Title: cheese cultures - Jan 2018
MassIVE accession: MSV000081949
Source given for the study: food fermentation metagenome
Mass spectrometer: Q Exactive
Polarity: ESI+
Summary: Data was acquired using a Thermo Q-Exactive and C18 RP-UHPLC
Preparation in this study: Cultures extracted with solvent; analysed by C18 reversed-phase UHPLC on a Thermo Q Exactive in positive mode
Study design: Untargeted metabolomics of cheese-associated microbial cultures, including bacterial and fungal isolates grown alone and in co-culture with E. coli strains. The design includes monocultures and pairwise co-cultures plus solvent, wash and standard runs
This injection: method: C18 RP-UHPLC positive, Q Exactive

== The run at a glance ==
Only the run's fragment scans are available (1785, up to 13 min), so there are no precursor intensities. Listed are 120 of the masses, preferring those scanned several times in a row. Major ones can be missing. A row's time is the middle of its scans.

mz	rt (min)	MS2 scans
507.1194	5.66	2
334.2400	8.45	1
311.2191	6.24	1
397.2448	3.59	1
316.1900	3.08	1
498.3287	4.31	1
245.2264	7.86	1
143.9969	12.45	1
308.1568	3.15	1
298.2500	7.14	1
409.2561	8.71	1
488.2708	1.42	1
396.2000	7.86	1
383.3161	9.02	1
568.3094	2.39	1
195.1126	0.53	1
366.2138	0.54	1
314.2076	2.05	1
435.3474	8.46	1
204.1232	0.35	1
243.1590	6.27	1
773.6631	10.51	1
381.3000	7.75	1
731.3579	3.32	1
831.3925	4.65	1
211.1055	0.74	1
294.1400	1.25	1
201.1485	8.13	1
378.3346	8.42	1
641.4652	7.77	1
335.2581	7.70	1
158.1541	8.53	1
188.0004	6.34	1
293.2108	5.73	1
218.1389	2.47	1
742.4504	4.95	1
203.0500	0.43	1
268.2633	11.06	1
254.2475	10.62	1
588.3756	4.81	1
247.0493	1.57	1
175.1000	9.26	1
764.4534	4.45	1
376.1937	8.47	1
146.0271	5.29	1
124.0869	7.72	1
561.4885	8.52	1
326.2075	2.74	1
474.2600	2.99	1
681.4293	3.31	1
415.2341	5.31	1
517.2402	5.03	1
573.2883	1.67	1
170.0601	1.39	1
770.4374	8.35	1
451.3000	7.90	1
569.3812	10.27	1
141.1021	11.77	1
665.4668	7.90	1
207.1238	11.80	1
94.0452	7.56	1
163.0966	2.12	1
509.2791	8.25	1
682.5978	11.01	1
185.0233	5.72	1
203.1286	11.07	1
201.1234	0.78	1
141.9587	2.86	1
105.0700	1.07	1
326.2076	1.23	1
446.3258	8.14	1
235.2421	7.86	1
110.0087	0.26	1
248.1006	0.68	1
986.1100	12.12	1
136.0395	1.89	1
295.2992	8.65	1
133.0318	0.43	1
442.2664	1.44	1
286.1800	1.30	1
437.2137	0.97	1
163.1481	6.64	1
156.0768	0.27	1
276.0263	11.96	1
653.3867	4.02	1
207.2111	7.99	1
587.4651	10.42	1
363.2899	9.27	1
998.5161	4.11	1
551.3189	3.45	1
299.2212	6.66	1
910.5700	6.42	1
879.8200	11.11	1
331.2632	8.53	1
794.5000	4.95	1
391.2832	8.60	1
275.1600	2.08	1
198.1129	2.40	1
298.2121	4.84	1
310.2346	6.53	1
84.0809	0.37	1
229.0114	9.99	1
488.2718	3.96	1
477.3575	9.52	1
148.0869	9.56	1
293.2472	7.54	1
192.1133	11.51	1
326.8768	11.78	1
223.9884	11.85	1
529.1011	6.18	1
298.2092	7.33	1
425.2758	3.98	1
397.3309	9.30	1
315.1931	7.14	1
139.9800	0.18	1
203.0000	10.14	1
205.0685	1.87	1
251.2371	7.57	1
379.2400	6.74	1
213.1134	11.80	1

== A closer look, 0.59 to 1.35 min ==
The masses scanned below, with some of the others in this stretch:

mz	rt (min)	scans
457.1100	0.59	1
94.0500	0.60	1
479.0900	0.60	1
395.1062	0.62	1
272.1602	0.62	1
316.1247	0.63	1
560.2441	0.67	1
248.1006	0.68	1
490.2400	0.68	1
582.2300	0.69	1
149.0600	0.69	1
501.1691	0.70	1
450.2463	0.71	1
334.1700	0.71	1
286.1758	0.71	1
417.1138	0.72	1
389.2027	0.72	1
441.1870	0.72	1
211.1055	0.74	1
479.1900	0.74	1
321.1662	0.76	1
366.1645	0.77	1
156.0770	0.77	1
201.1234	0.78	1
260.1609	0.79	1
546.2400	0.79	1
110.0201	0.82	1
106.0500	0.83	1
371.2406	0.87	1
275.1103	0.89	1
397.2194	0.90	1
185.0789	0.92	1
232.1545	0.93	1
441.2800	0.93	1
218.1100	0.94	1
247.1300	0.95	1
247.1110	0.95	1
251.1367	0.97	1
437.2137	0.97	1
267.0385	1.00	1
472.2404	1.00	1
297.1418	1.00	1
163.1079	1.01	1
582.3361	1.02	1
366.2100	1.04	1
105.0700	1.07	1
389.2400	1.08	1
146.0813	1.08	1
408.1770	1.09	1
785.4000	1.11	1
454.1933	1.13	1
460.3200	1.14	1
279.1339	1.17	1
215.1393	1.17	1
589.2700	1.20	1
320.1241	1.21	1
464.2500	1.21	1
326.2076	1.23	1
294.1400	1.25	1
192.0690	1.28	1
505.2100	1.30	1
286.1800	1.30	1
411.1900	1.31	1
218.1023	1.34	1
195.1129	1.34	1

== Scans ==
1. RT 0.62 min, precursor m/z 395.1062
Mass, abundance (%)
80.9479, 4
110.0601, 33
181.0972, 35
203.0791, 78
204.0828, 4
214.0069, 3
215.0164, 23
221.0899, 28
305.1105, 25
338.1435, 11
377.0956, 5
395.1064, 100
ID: Small ions: 110.0601 C6H8NO+. Formula candidates: C15H20N2NaO9+ 0.19.

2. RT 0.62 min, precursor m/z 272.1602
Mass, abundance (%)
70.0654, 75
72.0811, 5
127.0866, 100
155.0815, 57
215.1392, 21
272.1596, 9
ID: Fragments: 215.1392 C10H19N2O3+, 155.0815 C7H11N2O2+, 127.0866 C6H11N2O+, 72.0811 C4H10N+, 70.0654 C4H8N+. Tentatively Gly-Pro-Val, CC(C)C(NC(=O)C1CCCN1C(=O)CN)C(=O)O or a related isomer (C12H21N3O4, [M+H]+). Likely class: Polypeptides.

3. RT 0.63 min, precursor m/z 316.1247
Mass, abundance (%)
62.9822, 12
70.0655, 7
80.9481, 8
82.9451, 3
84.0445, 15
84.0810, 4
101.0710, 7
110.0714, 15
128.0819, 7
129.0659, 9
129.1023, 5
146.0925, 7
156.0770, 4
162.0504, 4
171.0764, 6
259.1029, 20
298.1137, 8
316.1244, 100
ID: Comes out with scan 2, and together they fit one molecule, C12H21N3O4, as [M+H]+ there and [M+2Na-H]+ here. Going by this scan only: Neutral losses: H2O to 298.1137. Formula candidates: C11H18N5O6+ 0.71; C14H23ClN3OS+ 0.11. The first would be C11H17N5O6 as [M+H]+. Under C11H18N5O6+: fragment formulas: 259.1029 C9H15N4O5+, 129.0659 C5H9N2O2+, 110.0714 C5H8N3+, 84.0445 C4H6NO+.

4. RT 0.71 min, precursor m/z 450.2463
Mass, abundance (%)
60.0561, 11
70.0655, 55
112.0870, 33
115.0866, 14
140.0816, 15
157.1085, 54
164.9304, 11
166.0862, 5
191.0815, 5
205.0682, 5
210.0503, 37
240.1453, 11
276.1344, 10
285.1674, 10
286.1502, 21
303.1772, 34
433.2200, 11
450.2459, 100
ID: Neutral losses: NH3 to 433.2200. Assigned product ions: 210.0503 C8H8N3O4+, 157.1085 C6H13N4O+, 70.0655 C4H8N+. Likely Arg-Gln-Phe, NC(=O)CCC(NC(=O)C(N)CCCN=C(N)N)C(=O)NC(Cc1ccccc1)C(=O)O or a close isomer (C20H31N7O5, [M+H]+).

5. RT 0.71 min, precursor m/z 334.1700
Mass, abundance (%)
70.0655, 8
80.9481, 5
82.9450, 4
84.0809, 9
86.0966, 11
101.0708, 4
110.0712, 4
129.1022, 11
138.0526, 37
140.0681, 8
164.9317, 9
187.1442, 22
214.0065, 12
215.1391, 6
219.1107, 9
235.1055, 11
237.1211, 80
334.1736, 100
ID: Small ions: 129.1022 C6H13N2O+, 86.0966 C5H12N+, 84.0809 C5H10N+, 70.0655 C4H8N+.

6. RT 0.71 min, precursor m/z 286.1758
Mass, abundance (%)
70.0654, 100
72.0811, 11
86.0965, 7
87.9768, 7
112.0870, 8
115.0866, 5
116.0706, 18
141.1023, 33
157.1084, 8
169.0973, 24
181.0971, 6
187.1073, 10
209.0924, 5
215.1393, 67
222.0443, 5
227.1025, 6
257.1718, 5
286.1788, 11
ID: Assigned ions: 215.1393 C10H19N2O3+, 70.0654 C4H8N+. Tentatively Ala-Pro-Val, CC(N)C(=O)N1CCCC1C(=O)NC(C(=O)O)C(C)C or a related isomer (C13H23N3O4, [M+H]+).

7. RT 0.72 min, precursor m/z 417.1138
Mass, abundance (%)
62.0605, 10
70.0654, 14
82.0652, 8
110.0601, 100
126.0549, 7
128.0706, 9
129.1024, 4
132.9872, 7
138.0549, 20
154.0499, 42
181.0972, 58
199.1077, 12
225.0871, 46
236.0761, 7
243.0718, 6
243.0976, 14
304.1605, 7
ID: Formula candidates: C16H21N2O11+ 0.77. The first would be C16H20N2O11 as [M+H]+. Under C16H21N2O11+: peaks explained: 225.0871 C10H13N2O4+, 181.0972 C9H13N2O2+, 110.0601 C6H8NO+.

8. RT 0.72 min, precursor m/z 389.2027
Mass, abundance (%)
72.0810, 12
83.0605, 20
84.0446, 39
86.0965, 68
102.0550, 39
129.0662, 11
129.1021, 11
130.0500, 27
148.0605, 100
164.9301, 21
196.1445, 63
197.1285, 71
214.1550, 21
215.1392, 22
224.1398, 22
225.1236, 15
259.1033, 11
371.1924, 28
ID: Neutral losses: H2O to 371.1924. Tentatively Gln-Leu-Glu, CC(C)CC(NC(=O)C(N)CCC(N)=O)C(=O)NC(CCC(=O)O)C(=O)O or a related isomer (C16H28N4O7, [M+H]+).
Structure candidates for C16H28N4O7 [M+H]+, most likely first: Gln-Leu-Glu, CC(C)CC(NC(=O)C(N)CCC(N)=O)C(=O)NC(CCC(=O)O)C(=O)O (41%); Gln-Ile-Glu, CCC(C)C(NC(=O)C(N)CCC(N)=O)C(=O)NC(CCC(=O)O)C(=O)O (4%); something else (55%)

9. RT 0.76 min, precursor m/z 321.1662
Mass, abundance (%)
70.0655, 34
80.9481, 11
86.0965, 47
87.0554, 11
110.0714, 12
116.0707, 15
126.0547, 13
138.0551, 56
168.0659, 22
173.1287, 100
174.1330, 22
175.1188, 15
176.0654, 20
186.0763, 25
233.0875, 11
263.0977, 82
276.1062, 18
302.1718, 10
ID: Small ions: 173.1287 C8H17N2O2+, 116.0707 C5H10NO2+, 110.0714 C5H8N3+, 86.0965 C5H12N+, 70.0655 C4H8N+. Possible markers: 86.0965 (leucine or isoleucine immonium), 70.0655 (proline immonium).

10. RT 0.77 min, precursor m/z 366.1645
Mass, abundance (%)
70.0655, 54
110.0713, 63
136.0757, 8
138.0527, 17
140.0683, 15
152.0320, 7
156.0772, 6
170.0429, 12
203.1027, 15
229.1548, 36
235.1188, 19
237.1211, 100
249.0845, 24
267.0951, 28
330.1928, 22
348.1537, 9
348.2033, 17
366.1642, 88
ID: Neutral losses: C5H7NO3 to 237.1211. Small ions: 136.0757 C8H10NO+, 110.0713 C5H8N3+, 70.0655 C4H8N+. Possible markers: 110.0713 (histidine immonium), 70.0655 (proline immonium). Formula candidates: C15H25N3NaO6+ 0.11.

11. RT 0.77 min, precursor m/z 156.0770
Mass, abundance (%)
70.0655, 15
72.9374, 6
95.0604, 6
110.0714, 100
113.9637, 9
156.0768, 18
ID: Neutral losses: CH2O2 to 110.0714. Assigned product ions: 110.0714 C5H8N3+, 95.0604 C5H7N2+, 70.0655 C4H8N+. Likely histidine, NC(Cc1c[nH]cn1)C(=O)O (C6H9N3O2, [M+H]+).
Structure candidates for C6H9N3O2 [M+H]+, most likely first: histidine, NC(Cc1c[nH]cn1)C(=O)O (90%); something else (10%)

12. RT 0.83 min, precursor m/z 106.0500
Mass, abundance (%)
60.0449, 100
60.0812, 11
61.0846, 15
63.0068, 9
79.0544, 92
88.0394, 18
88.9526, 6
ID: Neutral losses: H2O to 88.0394, CH2O2 to 60.0449. Fragment formulas: 88.0394 C3H6NO2+, 63.0068 CH3O3+, 60.0449 C2H6NO+. Tentatively SERINE, NC(CO)C(=O)O or a related isomer (C3H7NO3, [M+H]+). Likely class: Carboxylic acids and derivatives.
Structure candidates for C3H7NO3 [M+H]+, most likely first: SERINE, NC(CO)C(=O)O (41%); something else (59%)

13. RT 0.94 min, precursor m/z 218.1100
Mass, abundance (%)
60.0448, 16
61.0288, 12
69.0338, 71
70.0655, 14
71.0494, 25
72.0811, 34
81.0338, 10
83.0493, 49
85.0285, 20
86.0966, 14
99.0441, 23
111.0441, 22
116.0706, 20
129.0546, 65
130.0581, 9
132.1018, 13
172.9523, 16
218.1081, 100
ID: Small ions: 61.0288 C2H5O2+, 60.0448 C2H6NO+.

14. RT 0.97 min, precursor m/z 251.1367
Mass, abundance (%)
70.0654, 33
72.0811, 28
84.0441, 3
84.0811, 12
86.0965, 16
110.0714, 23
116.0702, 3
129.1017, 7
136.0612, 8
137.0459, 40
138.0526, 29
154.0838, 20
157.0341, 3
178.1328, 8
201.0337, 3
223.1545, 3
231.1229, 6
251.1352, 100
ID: Small ions: 86.0965 C5H12N+, 84.0811 C5H10N+, 84.0441 C4H6NO+, 72.0811 C4H10N+, 70.0654 C4H8N+. Possible markers: 86.0965 (leucine or isoleucine immonium), 84.0811 (lysine or pipecolate immonium), 70.0654 (proline immonium).

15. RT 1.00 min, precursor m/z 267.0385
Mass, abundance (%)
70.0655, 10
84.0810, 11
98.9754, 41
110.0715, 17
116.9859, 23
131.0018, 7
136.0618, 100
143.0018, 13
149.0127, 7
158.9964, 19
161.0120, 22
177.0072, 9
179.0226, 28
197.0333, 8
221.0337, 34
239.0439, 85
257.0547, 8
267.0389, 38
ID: Reads as metal adduct ion.

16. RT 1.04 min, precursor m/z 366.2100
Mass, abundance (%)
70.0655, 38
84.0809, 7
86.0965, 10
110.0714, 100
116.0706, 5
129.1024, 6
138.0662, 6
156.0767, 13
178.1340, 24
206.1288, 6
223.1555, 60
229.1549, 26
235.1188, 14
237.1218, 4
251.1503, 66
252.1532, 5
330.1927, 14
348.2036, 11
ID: Small ions: 156.0767 C6H10N3O2+, 110.0714 C5H8N3+, 86.0965 C5H12N+, 84.0809 C5H10N+, 70.0655 C4H8N+. Possible markers: 110.0714 (histidine immonium), 70.0655 (proline immonium).

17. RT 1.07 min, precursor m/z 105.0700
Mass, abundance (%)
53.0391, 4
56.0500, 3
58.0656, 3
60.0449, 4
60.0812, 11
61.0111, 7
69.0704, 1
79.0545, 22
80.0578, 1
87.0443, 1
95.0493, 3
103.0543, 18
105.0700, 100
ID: Assigned product ions: 79.0545 C6H7+, 53.0391 C4H5+. Ion formula C8H9+; adduct and structure open.

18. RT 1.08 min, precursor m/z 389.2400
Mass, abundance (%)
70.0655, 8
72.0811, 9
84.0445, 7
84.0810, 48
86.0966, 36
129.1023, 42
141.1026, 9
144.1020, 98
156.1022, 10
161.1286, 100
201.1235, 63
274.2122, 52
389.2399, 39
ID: Formula candidates: C17H33N4O6+ 0.90. The first would be C17H32N4O6 as [M+H]+. Under C17H33N4O6+: fragment formulas: 274.2122 C13H28N3O3+, 201.1235 C9H17N2O3+, 161.1286 C7H17N2O2+, 144.1020 C7H14NO2+.

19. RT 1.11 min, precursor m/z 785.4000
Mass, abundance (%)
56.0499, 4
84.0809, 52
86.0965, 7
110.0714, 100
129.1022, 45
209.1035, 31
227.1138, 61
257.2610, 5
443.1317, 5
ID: Small ions: 129.1022 C6H13N2O+, 110.0714 C5H8N3+, 86.0965 C5H12N+, 84.0809 C5H10N+. Possible markers: 110.0714 (histidine immonium), 84.0809 (lysine or pipecolate immonium).

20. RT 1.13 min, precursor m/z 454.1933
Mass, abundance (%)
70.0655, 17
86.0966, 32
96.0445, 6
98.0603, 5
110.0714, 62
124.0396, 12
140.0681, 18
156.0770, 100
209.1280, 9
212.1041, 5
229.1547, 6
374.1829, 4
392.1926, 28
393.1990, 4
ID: Small ions: 156.0770 C6H10N3O2+, 124.0396 C6H6NO2+, 110.0714 C5H8N3+, 86.0966 C5H12N+, 70.0655 C4H8N+. Possible markers: 110.0714 (histidine immonium), 86.0966 (leucine or isoleucine immonium), 70.0655 (proline immonium).

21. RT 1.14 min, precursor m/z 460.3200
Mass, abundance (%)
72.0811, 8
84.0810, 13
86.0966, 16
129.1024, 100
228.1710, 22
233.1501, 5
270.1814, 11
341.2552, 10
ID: Small ions: 129.1024 C6H13N2O+, 86.0966 C5H12N+, 84.0810 C5H10N+, 72.0811 C4H10N+. Possible markers: 86.0966 (leucine or isoleucine immonium). Formula candidates: C23H46N3O4S+ 0.14.

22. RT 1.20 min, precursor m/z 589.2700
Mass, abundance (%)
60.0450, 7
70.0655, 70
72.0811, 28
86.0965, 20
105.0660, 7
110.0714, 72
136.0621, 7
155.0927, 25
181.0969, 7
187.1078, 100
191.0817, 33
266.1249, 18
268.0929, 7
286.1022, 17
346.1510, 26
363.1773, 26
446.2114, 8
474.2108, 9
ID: Small ions: 155.0927 C6H11N4O+, 110.0714 C5H8N3+, 86.0965 C5H12N+, 72.0811 C4H10N+, 70.0655 C4H8N+. Possible markers: 110.0714 (histidine immonium), 86.0965 (leucine or isoleucine immonium), 70.0655 (proline immonium).

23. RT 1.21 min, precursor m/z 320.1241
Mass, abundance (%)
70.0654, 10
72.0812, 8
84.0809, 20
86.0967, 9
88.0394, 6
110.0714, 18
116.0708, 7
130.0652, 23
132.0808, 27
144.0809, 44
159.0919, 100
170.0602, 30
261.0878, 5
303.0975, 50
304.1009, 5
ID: Neutral losses: NH3 to 303.0975. Fragment formulas: 303.0975 C15H15N2O5+, 159.0919 C10H11N2+. Likely Tryptophyl-Aspartate, NC(Cc1c[nH]c2ccccc12)C(=O)NC(CC(=O)O)C(=O)O or a close isomer (C15H17N3O5, [M+H]+).

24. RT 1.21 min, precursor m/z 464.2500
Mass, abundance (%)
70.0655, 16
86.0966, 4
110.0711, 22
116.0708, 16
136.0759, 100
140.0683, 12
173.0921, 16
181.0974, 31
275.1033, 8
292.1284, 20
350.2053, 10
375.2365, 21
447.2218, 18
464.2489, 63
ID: Best ion formula, uncertain: C22H34N5O6+.

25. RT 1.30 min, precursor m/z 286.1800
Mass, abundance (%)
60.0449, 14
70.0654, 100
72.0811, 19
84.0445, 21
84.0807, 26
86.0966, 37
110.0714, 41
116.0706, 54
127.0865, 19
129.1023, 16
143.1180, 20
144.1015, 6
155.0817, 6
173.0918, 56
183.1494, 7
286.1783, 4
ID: Best ion formula, uncertain: C18H24NO2+. This spectrum alone may not be enough to confirm it.

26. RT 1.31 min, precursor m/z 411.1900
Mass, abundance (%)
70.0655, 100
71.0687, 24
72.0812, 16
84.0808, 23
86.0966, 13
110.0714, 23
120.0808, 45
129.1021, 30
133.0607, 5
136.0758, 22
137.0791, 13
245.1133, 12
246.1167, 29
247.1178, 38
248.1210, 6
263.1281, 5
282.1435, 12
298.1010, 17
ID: Small ions: 129.1021 C6H13N2O+, 120.0808 C8H10N+, 110.0714 C5H8N3+, 84.0808 C5H10N+, 70.0655 C4H8N+. Possible markers: 120.0808 (phenylalanine immonium), 110.0714 (histidine immonium), 84.0808 (lysine or pipecolate immonium).

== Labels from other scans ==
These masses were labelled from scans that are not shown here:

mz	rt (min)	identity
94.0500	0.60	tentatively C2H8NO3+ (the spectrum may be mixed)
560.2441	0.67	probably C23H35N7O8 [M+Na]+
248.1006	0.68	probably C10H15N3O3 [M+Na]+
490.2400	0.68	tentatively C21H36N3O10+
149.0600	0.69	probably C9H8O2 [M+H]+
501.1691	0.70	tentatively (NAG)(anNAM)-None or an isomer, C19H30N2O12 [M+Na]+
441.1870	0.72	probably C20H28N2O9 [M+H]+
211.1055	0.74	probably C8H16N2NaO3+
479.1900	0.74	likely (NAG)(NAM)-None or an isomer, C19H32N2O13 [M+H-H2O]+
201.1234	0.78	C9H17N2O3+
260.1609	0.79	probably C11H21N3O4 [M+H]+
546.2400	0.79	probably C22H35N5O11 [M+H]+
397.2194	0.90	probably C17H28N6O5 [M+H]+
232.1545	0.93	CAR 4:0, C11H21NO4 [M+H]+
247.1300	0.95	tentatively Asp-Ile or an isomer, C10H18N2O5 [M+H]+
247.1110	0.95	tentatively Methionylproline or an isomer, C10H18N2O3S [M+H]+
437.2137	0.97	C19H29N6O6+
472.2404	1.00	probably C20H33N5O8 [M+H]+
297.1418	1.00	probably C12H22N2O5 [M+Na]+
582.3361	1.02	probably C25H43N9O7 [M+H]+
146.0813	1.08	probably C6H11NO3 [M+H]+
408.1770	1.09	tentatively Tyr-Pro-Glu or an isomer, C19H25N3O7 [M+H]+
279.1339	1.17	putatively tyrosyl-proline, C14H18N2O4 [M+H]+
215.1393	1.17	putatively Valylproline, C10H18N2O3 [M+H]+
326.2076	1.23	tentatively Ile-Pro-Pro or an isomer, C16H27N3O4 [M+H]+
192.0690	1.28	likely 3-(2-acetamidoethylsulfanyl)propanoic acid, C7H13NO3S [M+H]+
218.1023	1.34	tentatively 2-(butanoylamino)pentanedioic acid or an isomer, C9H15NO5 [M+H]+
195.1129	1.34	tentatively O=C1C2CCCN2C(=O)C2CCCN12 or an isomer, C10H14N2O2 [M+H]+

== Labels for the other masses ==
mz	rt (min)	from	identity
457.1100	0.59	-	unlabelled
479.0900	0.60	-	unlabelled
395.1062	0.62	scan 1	unlabelled
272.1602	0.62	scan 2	tentatively Gly-Pro-Val or an isomer, C12H21N3O4 [M+H]+
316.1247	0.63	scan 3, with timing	probably [M+2Na-H]+ of the molecule that gives 272.1602 (tentatively Gly-Pro-Val or an isomer)
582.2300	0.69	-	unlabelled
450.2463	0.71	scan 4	likely Arg-Gln-Phe or an isomer, C20H31N7O5 [M+H]+
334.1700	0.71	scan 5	unlabelled
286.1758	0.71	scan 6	tentatively Ala-Pro-Val or an isomer, C13H23N3O4 [M+H]+
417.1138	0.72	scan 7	unlabelled
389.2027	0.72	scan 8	tentatively Gln-Leu-Glu or an isomer, C16H28N4O7 [M+H]+
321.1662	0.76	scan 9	unlabelled
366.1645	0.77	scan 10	unlabelled
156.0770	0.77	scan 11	likely histidine, C6H9N3O2 [M+H]+
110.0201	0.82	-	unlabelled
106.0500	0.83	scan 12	tentatively SERINE or an isomer, C3H7NO3 [M+H]+
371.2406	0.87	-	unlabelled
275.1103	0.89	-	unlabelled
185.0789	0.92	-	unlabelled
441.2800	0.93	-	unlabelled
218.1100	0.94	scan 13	unlabelled
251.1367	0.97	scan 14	unlabelled
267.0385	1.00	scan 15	probably a metal adduct ion
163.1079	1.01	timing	probably [M+NH4]+ of the molecule that gives 146.0813 (C6H11NO3)
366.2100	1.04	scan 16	unlabelled
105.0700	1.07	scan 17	probably C8H9+
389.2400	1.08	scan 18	unlabelled
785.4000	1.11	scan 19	unlabelled
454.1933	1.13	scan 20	unlabelled
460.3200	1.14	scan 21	unlabelled
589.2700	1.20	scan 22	unlabelled
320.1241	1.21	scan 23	likely Tryptophyl-Aspartate or an isomer, C15H17N3O5 [M+H]+
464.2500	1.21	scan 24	tentatively C22H34N5O6+
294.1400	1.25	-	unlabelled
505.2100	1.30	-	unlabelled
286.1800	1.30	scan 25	tentatively C18H24NO2+
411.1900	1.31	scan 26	unlabelled

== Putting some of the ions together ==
- At 0.62 min, 2 masses probably come from one molecule, tentatively Gly-Pro-Val or an isomer (C12H21N3O4): 272.1602 [M+H]+ and 316.1247 [M+2Na-H]+.
- At 1.08 min, 2 masses probably come from one molecule, C6H11NO3: 146.0813 [M+H]+ and 163.1079 [M+NH4]+.